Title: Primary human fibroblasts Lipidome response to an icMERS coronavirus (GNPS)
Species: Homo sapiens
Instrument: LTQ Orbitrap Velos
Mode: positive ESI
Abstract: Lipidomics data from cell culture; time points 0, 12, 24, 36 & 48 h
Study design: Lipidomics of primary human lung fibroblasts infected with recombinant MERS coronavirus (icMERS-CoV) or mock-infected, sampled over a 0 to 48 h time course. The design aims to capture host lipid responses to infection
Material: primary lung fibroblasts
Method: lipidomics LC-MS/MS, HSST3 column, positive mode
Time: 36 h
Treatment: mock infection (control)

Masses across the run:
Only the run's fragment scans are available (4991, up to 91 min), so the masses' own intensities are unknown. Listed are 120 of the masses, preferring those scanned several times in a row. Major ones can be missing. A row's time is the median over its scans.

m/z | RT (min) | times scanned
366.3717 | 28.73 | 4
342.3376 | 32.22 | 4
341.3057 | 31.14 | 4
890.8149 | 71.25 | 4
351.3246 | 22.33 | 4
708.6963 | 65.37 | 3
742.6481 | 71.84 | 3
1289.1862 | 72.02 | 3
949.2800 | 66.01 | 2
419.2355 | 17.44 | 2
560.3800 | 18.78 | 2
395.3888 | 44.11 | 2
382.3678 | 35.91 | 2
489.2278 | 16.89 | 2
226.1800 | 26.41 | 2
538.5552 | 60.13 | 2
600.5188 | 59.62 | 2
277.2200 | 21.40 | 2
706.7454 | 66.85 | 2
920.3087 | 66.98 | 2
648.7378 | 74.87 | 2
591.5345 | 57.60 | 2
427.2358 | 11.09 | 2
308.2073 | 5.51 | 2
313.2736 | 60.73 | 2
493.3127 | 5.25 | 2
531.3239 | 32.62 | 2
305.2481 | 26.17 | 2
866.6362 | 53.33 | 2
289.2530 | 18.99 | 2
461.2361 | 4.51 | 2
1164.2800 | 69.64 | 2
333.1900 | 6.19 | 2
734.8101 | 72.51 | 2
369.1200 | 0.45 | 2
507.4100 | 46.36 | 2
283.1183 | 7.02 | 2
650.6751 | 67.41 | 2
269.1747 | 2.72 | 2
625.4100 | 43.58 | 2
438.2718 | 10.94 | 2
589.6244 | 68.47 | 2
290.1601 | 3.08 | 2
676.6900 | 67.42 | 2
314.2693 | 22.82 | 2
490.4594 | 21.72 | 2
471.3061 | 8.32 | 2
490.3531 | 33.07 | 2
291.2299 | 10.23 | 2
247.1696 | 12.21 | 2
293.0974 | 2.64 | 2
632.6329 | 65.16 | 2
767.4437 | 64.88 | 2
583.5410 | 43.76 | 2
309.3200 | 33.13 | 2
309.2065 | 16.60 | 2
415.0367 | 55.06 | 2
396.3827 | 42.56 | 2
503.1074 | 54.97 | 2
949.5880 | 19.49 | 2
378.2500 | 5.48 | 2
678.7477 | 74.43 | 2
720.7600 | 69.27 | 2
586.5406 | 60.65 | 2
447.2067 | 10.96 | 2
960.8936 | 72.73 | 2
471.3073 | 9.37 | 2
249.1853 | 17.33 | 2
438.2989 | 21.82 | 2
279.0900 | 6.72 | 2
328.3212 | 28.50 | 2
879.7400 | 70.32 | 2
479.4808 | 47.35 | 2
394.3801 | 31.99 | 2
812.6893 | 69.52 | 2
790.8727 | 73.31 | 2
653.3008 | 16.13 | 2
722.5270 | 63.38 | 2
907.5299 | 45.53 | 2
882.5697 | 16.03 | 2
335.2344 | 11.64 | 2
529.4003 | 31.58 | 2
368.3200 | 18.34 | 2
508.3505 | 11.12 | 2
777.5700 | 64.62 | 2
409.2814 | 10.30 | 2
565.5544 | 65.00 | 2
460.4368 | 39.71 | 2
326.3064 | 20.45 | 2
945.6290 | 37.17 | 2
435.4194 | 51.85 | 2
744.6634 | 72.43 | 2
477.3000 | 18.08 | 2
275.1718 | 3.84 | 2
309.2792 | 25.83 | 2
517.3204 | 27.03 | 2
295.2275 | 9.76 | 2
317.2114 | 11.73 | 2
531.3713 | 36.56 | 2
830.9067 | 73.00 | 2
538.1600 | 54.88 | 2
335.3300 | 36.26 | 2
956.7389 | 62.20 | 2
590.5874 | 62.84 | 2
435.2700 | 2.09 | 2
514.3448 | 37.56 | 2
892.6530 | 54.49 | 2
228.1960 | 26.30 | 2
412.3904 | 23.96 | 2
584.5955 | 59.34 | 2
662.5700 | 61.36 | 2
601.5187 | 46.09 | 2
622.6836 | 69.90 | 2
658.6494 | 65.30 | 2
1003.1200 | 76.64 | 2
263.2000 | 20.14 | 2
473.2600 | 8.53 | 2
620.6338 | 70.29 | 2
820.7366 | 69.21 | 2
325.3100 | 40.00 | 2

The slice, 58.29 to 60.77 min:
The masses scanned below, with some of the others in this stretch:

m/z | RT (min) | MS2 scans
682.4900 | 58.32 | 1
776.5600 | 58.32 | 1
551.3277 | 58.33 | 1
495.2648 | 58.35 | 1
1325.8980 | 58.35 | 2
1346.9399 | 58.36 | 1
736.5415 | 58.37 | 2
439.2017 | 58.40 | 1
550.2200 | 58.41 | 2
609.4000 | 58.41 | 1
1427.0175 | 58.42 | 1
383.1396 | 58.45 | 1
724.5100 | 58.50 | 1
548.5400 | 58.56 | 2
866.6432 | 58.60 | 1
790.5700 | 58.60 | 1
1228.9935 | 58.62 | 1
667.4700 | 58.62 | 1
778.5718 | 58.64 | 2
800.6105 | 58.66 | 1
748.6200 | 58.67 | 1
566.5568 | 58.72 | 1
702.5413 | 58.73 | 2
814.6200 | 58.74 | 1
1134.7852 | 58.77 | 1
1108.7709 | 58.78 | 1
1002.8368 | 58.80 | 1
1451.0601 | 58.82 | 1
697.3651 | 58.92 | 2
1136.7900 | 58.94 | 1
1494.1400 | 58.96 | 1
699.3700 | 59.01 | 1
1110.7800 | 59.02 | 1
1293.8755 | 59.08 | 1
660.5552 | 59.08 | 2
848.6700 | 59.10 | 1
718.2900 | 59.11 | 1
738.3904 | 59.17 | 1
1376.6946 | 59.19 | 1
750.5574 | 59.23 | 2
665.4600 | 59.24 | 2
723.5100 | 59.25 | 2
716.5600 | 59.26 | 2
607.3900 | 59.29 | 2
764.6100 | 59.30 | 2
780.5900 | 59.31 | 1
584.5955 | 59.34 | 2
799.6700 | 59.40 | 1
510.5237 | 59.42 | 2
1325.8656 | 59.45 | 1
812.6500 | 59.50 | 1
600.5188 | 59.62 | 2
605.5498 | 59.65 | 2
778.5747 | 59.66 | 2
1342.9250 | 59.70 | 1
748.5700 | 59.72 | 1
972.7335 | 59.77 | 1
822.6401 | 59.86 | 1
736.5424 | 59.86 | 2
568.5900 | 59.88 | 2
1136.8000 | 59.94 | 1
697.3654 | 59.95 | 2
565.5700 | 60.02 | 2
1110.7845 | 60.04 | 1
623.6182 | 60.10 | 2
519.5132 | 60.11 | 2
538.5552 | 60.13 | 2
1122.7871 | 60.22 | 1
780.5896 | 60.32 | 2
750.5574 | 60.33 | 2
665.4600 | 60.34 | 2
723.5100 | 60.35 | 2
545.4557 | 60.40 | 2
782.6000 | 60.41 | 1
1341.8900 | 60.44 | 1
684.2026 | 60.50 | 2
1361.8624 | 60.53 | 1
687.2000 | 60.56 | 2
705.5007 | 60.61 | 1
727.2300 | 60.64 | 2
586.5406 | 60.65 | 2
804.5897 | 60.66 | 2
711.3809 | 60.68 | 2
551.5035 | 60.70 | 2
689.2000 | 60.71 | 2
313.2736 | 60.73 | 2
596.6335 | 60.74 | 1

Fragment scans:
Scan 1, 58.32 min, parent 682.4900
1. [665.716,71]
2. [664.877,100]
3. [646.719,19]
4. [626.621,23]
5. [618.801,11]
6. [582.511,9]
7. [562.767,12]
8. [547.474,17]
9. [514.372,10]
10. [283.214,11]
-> Ion formula probably C38H68NO9+. Some main peaks are unassigned, so the spectrum may be mixed.

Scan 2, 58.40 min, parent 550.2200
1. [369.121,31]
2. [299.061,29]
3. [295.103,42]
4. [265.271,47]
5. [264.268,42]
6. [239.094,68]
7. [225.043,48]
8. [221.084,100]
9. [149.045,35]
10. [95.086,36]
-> Small ions: 95.086 C7H11+. Formula: undetermined. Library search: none.

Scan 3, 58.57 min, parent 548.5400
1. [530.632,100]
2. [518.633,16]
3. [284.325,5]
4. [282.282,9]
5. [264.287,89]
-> Composition C36H70NO2+; not identified further. This scan alone may not settle the call. Some main peaks are unassigned, so the spectrum may be mixed.

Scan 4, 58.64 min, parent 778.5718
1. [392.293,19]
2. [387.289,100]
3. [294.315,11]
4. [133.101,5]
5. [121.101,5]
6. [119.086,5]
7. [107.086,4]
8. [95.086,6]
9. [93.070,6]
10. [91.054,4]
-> Composition C45H81NO7P+; not identified further. Estimated probability 1.00. Class: Glycerophospholipids.
Fragment ions:
  91.054 C7H7+
  93.070 C7H9+
  95.086 C7H11+
  107.086 C8H11+
  119.086 C9H11+
  121.101 C9H13+
  133.101 C10H13+
  294.315 C20H40N+
  387.289 C25H39O3+

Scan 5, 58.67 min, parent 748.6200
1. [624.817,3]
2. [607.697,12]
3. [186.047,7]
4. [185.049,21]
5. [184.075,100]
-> ether phosphatidylcholine; PC O-34:0; C42H86NO7P; [M+H]+.
Fragment ions:
  184.075 C12H10NO+

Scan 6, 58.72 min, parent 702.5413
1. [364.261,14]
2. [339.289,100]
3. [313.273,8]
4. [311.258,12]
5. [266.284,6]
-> Likely formula C39H76NO7P ([M+H]+, ion C39H77NO7P+). Estimated probability 0.99. Class: Glycerophospholipids.
Fragment ions:
  266.284 C18H36N+
  311.258 C19H35O3+
  313.273 C19H37O3+
  339.289 C21H39O3+
  364.261 C18H39NO4P+

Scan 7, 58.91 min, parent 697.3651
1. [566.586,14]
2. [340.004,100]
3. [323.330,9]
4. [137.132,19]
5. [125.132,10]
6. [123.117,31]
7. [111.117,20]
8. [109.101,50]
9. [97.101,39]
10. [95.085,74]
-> Small ions: 137.132 C10H17+, 125.132 C9H17+, 123.117 C9H15+, 111.117 C8H15+, 109.101 C8H13+, 97.101 C7H13+, 95.085 C7H11+. Formula: undetermined. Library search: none.

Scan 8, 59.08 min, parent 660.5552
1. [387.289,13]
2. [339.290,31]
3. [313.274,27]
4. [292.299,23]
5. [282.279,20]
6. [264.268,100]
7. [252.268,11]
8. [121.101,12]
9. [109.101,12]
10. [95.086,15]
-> Composition C41H74NO5+; not identified further. Estimated probability 0.98. Class: Glycerolipids.
Fragment ions:
  95.086 C7H11+
  109.101 C8H13+
  121.101 C9H13+
  252.268 C17H34N+
  264.268 C18H34N+
  282.279 C18H36NO+
  292.299 C20H38N+
  313.274 C19H37O3+
  339.290 C21H39O3+
  387.289 C25H39O3+

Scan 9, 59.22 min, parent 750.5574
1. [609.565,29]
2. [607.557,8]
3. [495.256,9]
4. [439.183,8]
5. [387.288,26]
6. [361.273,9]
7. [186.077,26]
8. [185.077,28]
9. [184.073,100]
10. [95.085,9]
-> Small ions: 95.085 C7H11+. Formula: undetermined. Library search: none.

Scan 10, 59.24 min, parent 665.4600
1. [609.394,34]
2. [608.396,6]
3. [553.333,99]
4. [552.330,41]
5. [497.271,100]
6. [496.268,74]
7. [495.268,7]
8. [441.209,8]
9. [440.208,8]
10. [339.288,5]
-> Ion formula probably C42H64O4P+. What was isolated is the M+2 isotope of that ion.

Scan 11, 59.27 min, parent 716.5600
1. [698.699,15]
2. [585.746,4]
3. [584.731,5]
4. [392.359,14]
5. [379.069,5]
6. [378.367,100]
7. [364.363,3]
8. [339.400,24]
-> Composition C40H79NO7P+; not identified further. This scan alone may not settle the call. Some main peaks are unassigned, so the spectrum may be mixed.

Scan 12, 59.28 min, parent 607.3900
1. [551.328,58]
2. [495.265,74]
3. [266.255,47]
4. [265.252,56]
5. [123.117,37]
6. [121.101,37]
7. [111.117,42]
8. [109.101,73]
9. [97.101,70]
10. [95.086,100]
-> Likely formula C38H55O4P ([M+H]+, ion C38H56O4P+). Estimated probability 0.78.
Fragment ions:
  95.086 C7H11+
  97.101 C7H13+
  109.101 C8H13+
  111.117 C8H15+
  121.101 C9H13+
  123.117 C9H15+
  265.252 C18H33O+
  495.265 C30H40O4P+
  551.328 C34H48O4P+
Possible structures for C38H55O4P [M+H]+ (probability):
  0.15 CC(C)(C)c1ccc(OP(=O)(Oc2ccc(C(C)(C)C)cc2C(C)(C)C)Oc2ccc(C(C)(C)C)cc2C(C)(C)C)cc1 (in silico)
  0.06 (2-tert-butylphenyl) bis(2,4-ditert-butylphenyl) phosphate, CC(C)(C)c1ccc(OP(=O)(Oc2ccccc2C(C)(C)C)Oc2ccc(C(C)(C)C)cc2C(C)(C)C)c(C(C)(C)C)c1
  0.79 something else

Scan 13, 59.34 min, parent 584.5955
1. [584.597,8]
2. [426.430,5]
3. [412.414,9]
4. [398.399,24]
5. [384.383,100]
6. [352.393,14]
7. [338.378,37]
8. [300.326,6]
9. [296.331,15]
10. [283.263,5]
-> Ion formula probably C37H78NO3+. Estimated probability 0.77.
Fragment ions:
  283.263 C18H35O2+
  296.331 C20H42N+
  300.326 C19H42NO+
  338.378 C23H48N+
  352.393 C24H50N+
  384.383 C24H50NO2+
  398.399 C25H52NO2+
  412.414 C26H54NO2+
  426.430 C27H56NO2+
  584.597 C37H78NO3+ (precursor)

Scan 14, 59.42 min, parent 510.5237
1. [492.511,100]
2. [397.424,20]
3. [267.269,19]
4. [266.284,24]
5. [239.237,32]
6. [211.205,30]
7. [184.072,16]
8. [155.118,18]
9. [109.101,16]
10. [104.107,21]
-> Likely formula C33H67NO2 ([M+H]+, ion C33H68NO2+). Estimated probability 0.78.
Fragment ions:
  104.107 C5H14NO+
  109.101 C8H13+
  211.205 C14H27O+
  239.237 C16H31O+
  266.284 C18H36N+
  267.269 C18H35O+
  492.511 C33H66NO+

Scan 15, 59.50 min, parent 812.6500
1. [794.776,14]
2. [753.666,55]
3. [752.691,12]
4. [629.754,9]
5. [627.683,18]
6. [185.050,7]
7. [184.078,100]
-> Ion formula probably C47H91NO7P+. Some main peaks are unassigned, so the spectrum may be mixed.

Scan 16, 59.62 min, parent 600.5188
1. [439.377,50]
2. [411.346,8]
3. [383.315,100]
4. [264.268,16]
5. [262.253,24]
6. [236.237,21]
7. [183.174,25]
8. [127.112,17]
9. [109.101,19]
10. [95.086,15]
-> Composition C35H70NO6+; not identified further. Estimated probability 1.00. Class: Glycerolipids.
Fragment ions:
  95.086 C7H11+
  109.101 C8H13+
  127.112 C8H15O+
  183.174 C12H23O+
  236.237 C16H30N+
  262.253 C18H32N+
  264.268 C18H34N+
  383.315 C23H43O4+
  411.346 C25H47O4+
  439.377 C27H51O4+

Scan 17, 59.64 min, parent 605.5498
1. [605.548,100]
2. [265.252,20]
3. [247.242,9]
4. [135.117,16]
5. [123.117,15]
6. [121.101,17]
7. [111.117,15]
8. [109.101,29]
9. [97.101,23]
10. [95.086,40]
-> Likely formula C39H74O5 ([M+H-H2O]+, ion C39H73O4+). Estimated probability 0.95.
Fragment ions:
  95.086 C7H11+
  97.101 C7H13+
  109.101 C8H13+
  111.117 C8H15+
  121.101 C9H13+
  123.117 C9H15+
  135.117 C10H15+
  247.242 C18H31+
  265.252 C18H33O+
  605.548 C39H73O4+ (precursor)

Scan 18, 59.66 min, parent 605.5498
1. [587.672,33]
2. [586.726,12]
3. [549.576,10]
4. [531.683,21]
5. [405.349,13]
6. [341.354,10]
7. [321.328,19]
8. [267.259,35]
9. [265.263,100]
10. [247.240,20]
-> Composition C39H73O4+; not identified further. This scan alone may not settle the call.

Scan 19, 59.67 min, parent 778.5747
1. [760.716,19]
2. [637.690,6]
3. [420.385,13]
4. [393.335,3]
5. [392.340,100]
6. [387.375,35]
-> Composition C45H81NO7P+; not identified further. This scan alone may not settle the call. Estimated probability 0.97.
Fragment ions:
  420.385 C27H50NO2+

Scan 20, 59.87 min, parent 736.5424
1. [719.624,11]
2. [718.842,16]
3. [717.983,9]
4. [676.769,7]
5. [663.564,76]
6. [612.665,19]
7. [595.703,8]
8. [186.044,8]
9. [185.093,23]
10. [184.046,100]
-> Candidate ion formulas, none certain: C39H80NO7P2+, score 0.10. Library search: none.

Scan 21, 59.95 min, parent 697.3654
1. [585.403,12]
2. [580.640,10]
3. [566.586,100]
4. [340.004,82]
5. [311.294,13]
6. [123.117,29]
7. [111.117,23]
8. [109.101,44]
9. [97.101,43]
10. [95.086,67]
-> Small ions: 123.117 C9H15+, 111.117 C8H15+, 109.101 C8H13+, 97.101 C7H13+, 95.086 C7H11+. Formula: undetermined. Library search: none.

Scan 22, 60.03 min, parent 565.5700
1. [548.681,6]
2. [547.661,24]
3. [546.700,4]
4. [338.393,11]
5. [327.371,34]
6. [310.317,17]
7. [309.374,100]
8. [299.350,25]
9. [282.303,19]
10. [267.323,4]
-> Composition C36H73N2O2+; not identified further. This scan alone may not settle the call. Some main peaks are unassigned, so the spectrum may be mixed.

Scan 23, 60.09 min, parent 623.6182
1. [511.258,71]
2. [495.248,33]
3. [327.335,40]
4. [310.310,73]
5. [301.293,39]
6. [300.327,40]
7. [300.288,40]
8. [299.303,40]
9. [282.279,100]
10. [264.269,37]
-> Formula: undetermined. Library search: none.

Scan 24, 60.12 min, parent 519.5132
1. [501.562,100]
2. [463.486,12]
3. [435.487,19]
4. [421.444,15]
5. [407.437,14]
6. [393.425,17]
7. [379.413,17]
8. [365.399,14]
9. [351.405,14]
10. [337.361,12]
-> Ion formula probably C35H67O2+. This scan alone may not settle the call. Some main peaks are unassigned, so the spectrum may be mixed.

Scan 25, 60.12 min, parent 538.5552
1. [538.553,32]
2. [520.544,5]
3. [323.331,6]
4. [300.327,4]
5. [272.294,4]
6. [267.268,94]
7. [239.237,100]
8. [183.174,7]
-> Composition C35H72NO2+; not identified further. Estimated probability 0.93.
Fragment ions:
  183.174 C12H23O+
  239.237 C16H31O+
  267.268 C18H35O+
  300.327 C19H42NO+
  323.331 C22H43O+
  520.544 C35H70NO+
  538.553 C35H72NO2+ (precursor)

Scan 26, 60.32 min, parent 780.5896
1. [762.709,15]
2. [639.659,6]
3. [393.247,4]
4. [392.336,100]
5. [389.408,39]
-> Composition C45H83NO7P+; not identified further. This scan alone may not settle the call.

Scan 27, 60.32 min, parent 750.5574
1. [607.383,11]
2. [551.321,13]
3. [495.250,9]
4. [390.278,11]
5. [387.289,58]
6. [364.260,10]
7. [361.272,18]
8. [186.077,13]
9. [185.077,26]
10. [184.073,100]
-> Formula: undetermined. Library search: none.

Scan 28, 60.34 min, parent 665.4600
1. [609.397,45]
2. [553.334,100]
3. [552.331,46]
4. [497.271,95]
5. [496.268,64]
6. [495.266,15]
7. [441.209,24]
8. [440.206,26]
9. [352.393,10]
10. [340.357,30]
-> Ion formula probably C42H64O4P+. What was isolated is the M+2 isotope of that ion.

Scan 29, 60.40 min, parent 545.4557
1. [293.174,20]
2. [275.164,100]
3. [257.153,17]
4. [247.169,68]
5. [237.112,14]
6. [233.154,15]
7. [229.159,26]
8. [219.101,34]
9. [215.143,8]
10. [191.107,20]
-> Ion formula probably C35H61O4+. Estimated probability 0.86.
Fragment ions:
  191.107 C12H15O2+
  215.143 C15H19O+
  219.101 C13H15O3+
  229.159 C16H21O+
  233.154 C15H21O2+
  237.112 C13H17O4+
  247.169 C16H23O2+
  257.153 C17H21O2+
  275.164 C17H23O3+
  293.174 C17H25O4+

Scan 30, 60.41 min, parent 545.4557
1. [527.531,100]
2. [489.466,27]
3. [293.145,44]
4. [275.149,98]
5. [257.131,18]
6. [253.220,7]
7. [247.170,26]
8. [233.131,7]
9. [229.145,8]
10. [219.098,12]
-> Ion formula probably C35H61O4+. This scan alone may not settle the call. Some main peaks are unassigned, so the spectrum may be mixed.

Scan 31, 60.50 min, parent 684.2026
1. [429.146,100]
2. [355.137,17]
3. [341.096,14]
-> Reads as siloxane background ion. This scan alone may not settle the call. Estimated probability 0.93.

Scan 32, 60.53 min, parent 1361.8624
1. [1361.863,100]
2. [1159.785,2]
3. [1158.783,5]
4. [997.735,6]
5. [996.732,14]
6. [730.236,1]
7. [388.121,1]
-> Likely formula C68H126N2O23 ([M+Na]+, ion C68H126N2NaO23+). Estimated probability 0.85.
Fragment ions:
  1158.783 C60H113NNaO18+
  1361.863 C68H126N2NaO23+ (precursor)
Possible structures for C68H126N2O23 [M+Na]+ (probability):
  0.12 Gb4Cer d18:1/24:0, CCCCCCCCCCCCCC=CC(O)C(COC1OC(CO)C(OC2OC(CO)C(OC3OC(CO)C(O)C(OC4OC(CO)C(O)C(O)C4NC(C)=O)C3O)C(O)C2O)C(O)C1O)NC(=O)CCCCCCCCCCCCCCCCCCCCCCC
  0.88 something else

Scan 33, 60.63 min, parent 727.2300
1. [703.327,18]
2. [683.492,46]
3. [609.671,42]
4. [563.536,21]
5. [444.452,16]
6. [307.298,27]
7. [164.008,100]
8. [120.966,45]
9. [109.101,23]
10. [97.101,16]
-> Small ions: 109.101 C8H13+, 97.101 C7H13+. Formula: undetermined. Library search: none.

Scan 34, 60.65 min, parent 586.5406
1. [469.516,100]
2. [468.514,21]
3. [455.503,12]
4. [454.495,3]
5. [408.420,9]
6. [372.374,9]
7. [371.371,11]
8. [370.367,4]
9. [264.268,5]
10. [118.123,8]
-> Ion formula probably C35H72NO5+. This scan alone may not settle the call.

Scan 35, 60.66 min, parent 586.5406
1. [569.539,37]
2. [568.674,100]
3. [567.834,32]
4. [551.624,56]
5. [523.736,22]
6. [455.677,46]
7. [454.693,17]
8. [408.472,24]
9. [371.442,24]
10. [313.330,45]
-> Ion formula probably C35H72NO5+. This scan alone may not settle the call.

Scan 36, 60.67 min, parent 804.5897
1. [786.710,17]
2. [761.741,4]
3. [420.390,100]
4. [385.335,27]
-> Composition C47H83NO7P+; not identified further. Estimated probability 0.96. Class: Glycerophospholipids. This scan alone may not settle the call.
Fragment ions:
  385.335 C26H43NO+•

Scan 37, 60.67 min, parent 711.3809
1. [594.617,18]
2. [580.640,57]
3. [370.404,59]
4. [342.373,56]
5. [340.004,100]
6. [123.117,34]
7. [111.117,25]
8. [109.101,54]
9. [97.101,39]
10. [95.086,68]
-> Small ions: 123.117 C9H15+, 111.117 C8H15+, 109.101 C8H13+, 97.101 C7H13+, 95.086 C7H11+. Formula: undetermined. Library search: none.

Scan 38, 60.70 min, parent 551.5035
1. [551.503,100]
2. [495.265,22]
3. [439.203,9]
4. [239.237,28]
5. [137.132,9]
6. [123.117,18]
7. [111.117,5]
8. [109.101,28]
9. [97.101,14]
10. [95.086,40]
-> Composition C35H67O4+; not identified further. Estimated probability 1.00. Class: Glycerolipids.
Fragment ions:
  95.086 C7H11+
  97.101 C7H13+
  109.101 C8H13+
  111.117 C8H15+
  123.117 C9H15+
  137.132 C10H17+
  239.237 C16H31O+
  551.503 C35H67O4+ (precursor)

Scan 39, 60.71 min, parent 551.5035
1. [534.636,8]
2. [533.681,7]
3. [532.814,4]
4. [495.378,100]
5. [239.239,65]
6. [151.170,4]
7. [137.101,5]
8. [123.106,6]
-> Ion formula probably C35H67O4+.

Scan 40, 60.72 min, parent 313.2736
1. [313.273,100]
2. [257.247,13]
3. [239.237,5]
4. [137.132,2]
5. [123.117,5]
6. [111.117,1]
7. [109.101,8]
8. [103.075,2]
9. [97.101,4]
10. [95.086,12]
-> Probably MG 16:0, C19H38O4, as [M+H-H2O]+. Estimated probability 0.74.
Fragment ions:
  95.086 C7H11+
  97.101 C7H13+
  103.075 C5H11O2+
  109.101 C8H13+
  111.117 C8H15+
  123.117 C9H15+
  137.132 C10H17+
  239.237 C16H31O+
  257.247 C16H33O2+
  313.273 C19H37O3+ (precursor)

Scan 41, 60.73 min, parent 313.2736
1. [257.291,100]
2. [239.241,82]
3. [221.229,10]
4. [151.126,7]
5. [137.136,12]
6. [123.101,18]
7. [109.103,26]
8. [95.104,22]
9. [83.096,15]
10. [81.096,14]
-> Ion formula probably C19H37O3+. Some main peaks are unassigned, so the spectrum may be mixed.

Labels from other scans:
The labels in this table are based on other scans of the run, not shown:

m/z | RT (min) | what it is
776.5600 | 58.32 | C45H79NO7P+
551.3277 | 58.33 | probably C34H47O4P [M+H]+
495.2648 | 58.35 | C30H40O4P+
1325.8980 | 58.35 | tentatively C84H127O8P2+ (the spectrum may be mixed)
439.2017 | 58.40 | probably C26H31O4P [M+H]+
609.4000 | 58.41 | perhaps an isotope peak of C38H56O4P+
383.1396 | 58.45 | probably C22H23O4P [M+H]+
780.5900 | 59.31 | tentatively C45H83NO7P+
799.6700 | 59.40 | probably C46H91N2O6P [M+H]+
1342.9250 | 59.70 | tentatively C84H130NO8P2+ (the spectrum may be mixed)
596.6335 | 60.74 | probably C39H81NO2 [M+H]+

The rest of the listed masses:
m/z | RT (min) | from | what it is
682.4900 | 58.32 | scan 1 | tentatively C38H68NO9+ (the spectrum may be mixed)
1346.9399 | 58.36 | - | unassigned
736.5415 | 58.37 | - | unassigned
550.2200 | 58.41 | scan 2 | unassigned
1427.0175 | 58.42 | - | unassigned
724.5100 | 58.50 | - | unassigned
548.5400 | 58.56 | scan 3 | probably C36H70NO2+ (the spectrum may be mixed)
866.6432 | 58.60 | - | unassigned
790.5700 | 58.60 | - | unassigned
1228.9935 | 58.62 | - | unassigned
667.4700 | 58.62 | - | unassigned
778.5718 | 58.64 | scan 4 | C45H81NO7P+
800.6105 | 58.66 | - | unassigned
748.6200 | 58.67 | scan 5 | PC O-34:0, C42H86NO7P [M+H]+
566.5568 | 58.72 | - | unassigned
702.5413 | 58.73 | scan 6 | probably C39H76NO7P [M+H]+
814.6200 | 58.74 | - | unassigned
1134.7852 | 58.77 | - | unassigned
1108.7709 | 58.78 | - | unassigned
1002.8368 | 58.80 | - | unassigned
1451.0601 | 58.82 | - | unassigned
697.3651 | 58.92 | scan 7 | unassigned
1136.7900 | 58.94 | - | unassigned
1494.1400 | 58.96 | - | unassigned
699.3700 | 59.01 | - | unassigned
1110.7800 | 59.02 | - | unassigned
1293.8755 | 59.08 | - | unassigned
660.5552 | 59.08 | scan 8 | C41H74NO5+
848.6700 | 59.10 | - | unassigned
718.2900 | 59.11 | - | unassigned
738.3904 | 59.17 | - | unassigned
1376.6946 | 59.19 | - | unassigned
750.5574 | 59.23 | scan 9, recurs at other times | unassigned (perhaps background, or a peak's tail)
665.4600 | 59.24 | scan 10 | perhaps an isotope peak of C42H64O4P+
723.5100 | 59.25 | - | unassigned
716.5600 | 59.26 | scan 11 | probably C40H79NO7P+ (the spectrum may be mixed)
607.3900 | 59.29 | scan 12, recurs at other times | probably C38H55O4P [M+H]+ (perhaps background, or a peak's tail)
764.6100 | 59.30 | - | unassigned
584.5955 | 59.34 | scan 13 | tentatively C37H78NO3+
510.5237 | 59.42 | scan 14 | probably C33H67NO2 [M+H]+
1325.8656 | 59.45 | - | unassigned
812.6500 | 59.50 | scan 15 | tentatively C47H91NO7P+ (the spectrum may be mixed)
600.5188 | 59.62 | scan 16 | C35H70NO6+
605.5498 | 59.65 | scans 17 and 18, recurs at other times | probably C39H74O5 [M+H-H2O]+ (perhaps background, or a peak's tail)
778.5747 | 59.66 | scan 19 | probably C45H81NO7P+
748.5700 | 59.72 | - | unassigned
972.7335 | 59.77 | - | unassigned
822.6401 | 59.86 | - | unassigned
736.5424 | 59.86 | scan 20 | unassigned
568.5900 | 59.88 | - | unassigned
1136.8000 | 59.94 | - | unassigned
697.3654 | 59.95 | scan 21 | unassigned
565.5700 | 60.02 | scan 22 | probably C36H73N2O2+ (the spectrum may be mixed)
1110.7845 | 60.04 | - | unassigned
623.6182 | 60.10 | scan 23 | unassigned
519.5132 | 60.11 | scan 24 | tentatively C35H67O2+ (the spectrum may be mixed)
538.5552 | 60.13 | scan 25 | C35H72NO2+
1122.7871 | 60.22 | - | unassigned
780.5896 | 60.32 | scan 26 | probably C45H83NO7P+
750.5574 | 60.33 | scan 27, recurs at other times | unassigned (perhaps background, or a peak's tail)
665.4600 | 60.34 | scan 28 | perhaps an isotope peak of C42H64O4P+
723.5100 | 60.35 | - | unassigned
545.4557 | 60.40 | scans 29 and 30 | tentatively C35H61O4+
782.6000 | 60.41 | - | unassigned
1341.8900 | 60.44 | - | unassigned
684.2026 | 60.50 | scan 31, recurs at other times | probably a siloxane background ion (perhaps background, or a peak's tail)
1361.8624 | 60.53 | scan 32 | probably C68H126N2O23 [M+Na]+
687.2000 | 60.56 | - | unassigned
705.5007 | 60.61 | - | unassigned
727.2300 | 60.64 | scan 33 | unassigned
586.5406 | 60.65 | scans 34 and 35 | tentatively C35H72NO5+
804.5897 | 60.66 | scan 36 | probably C47H83NO7P+
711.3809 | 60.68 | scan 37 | unassigned
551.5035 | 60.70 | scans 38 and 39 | C35H67O4+
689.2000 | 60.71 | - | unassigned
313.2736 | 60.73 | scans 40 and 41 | likely MG 16:0, C19H38O4 [M+H-H2O]+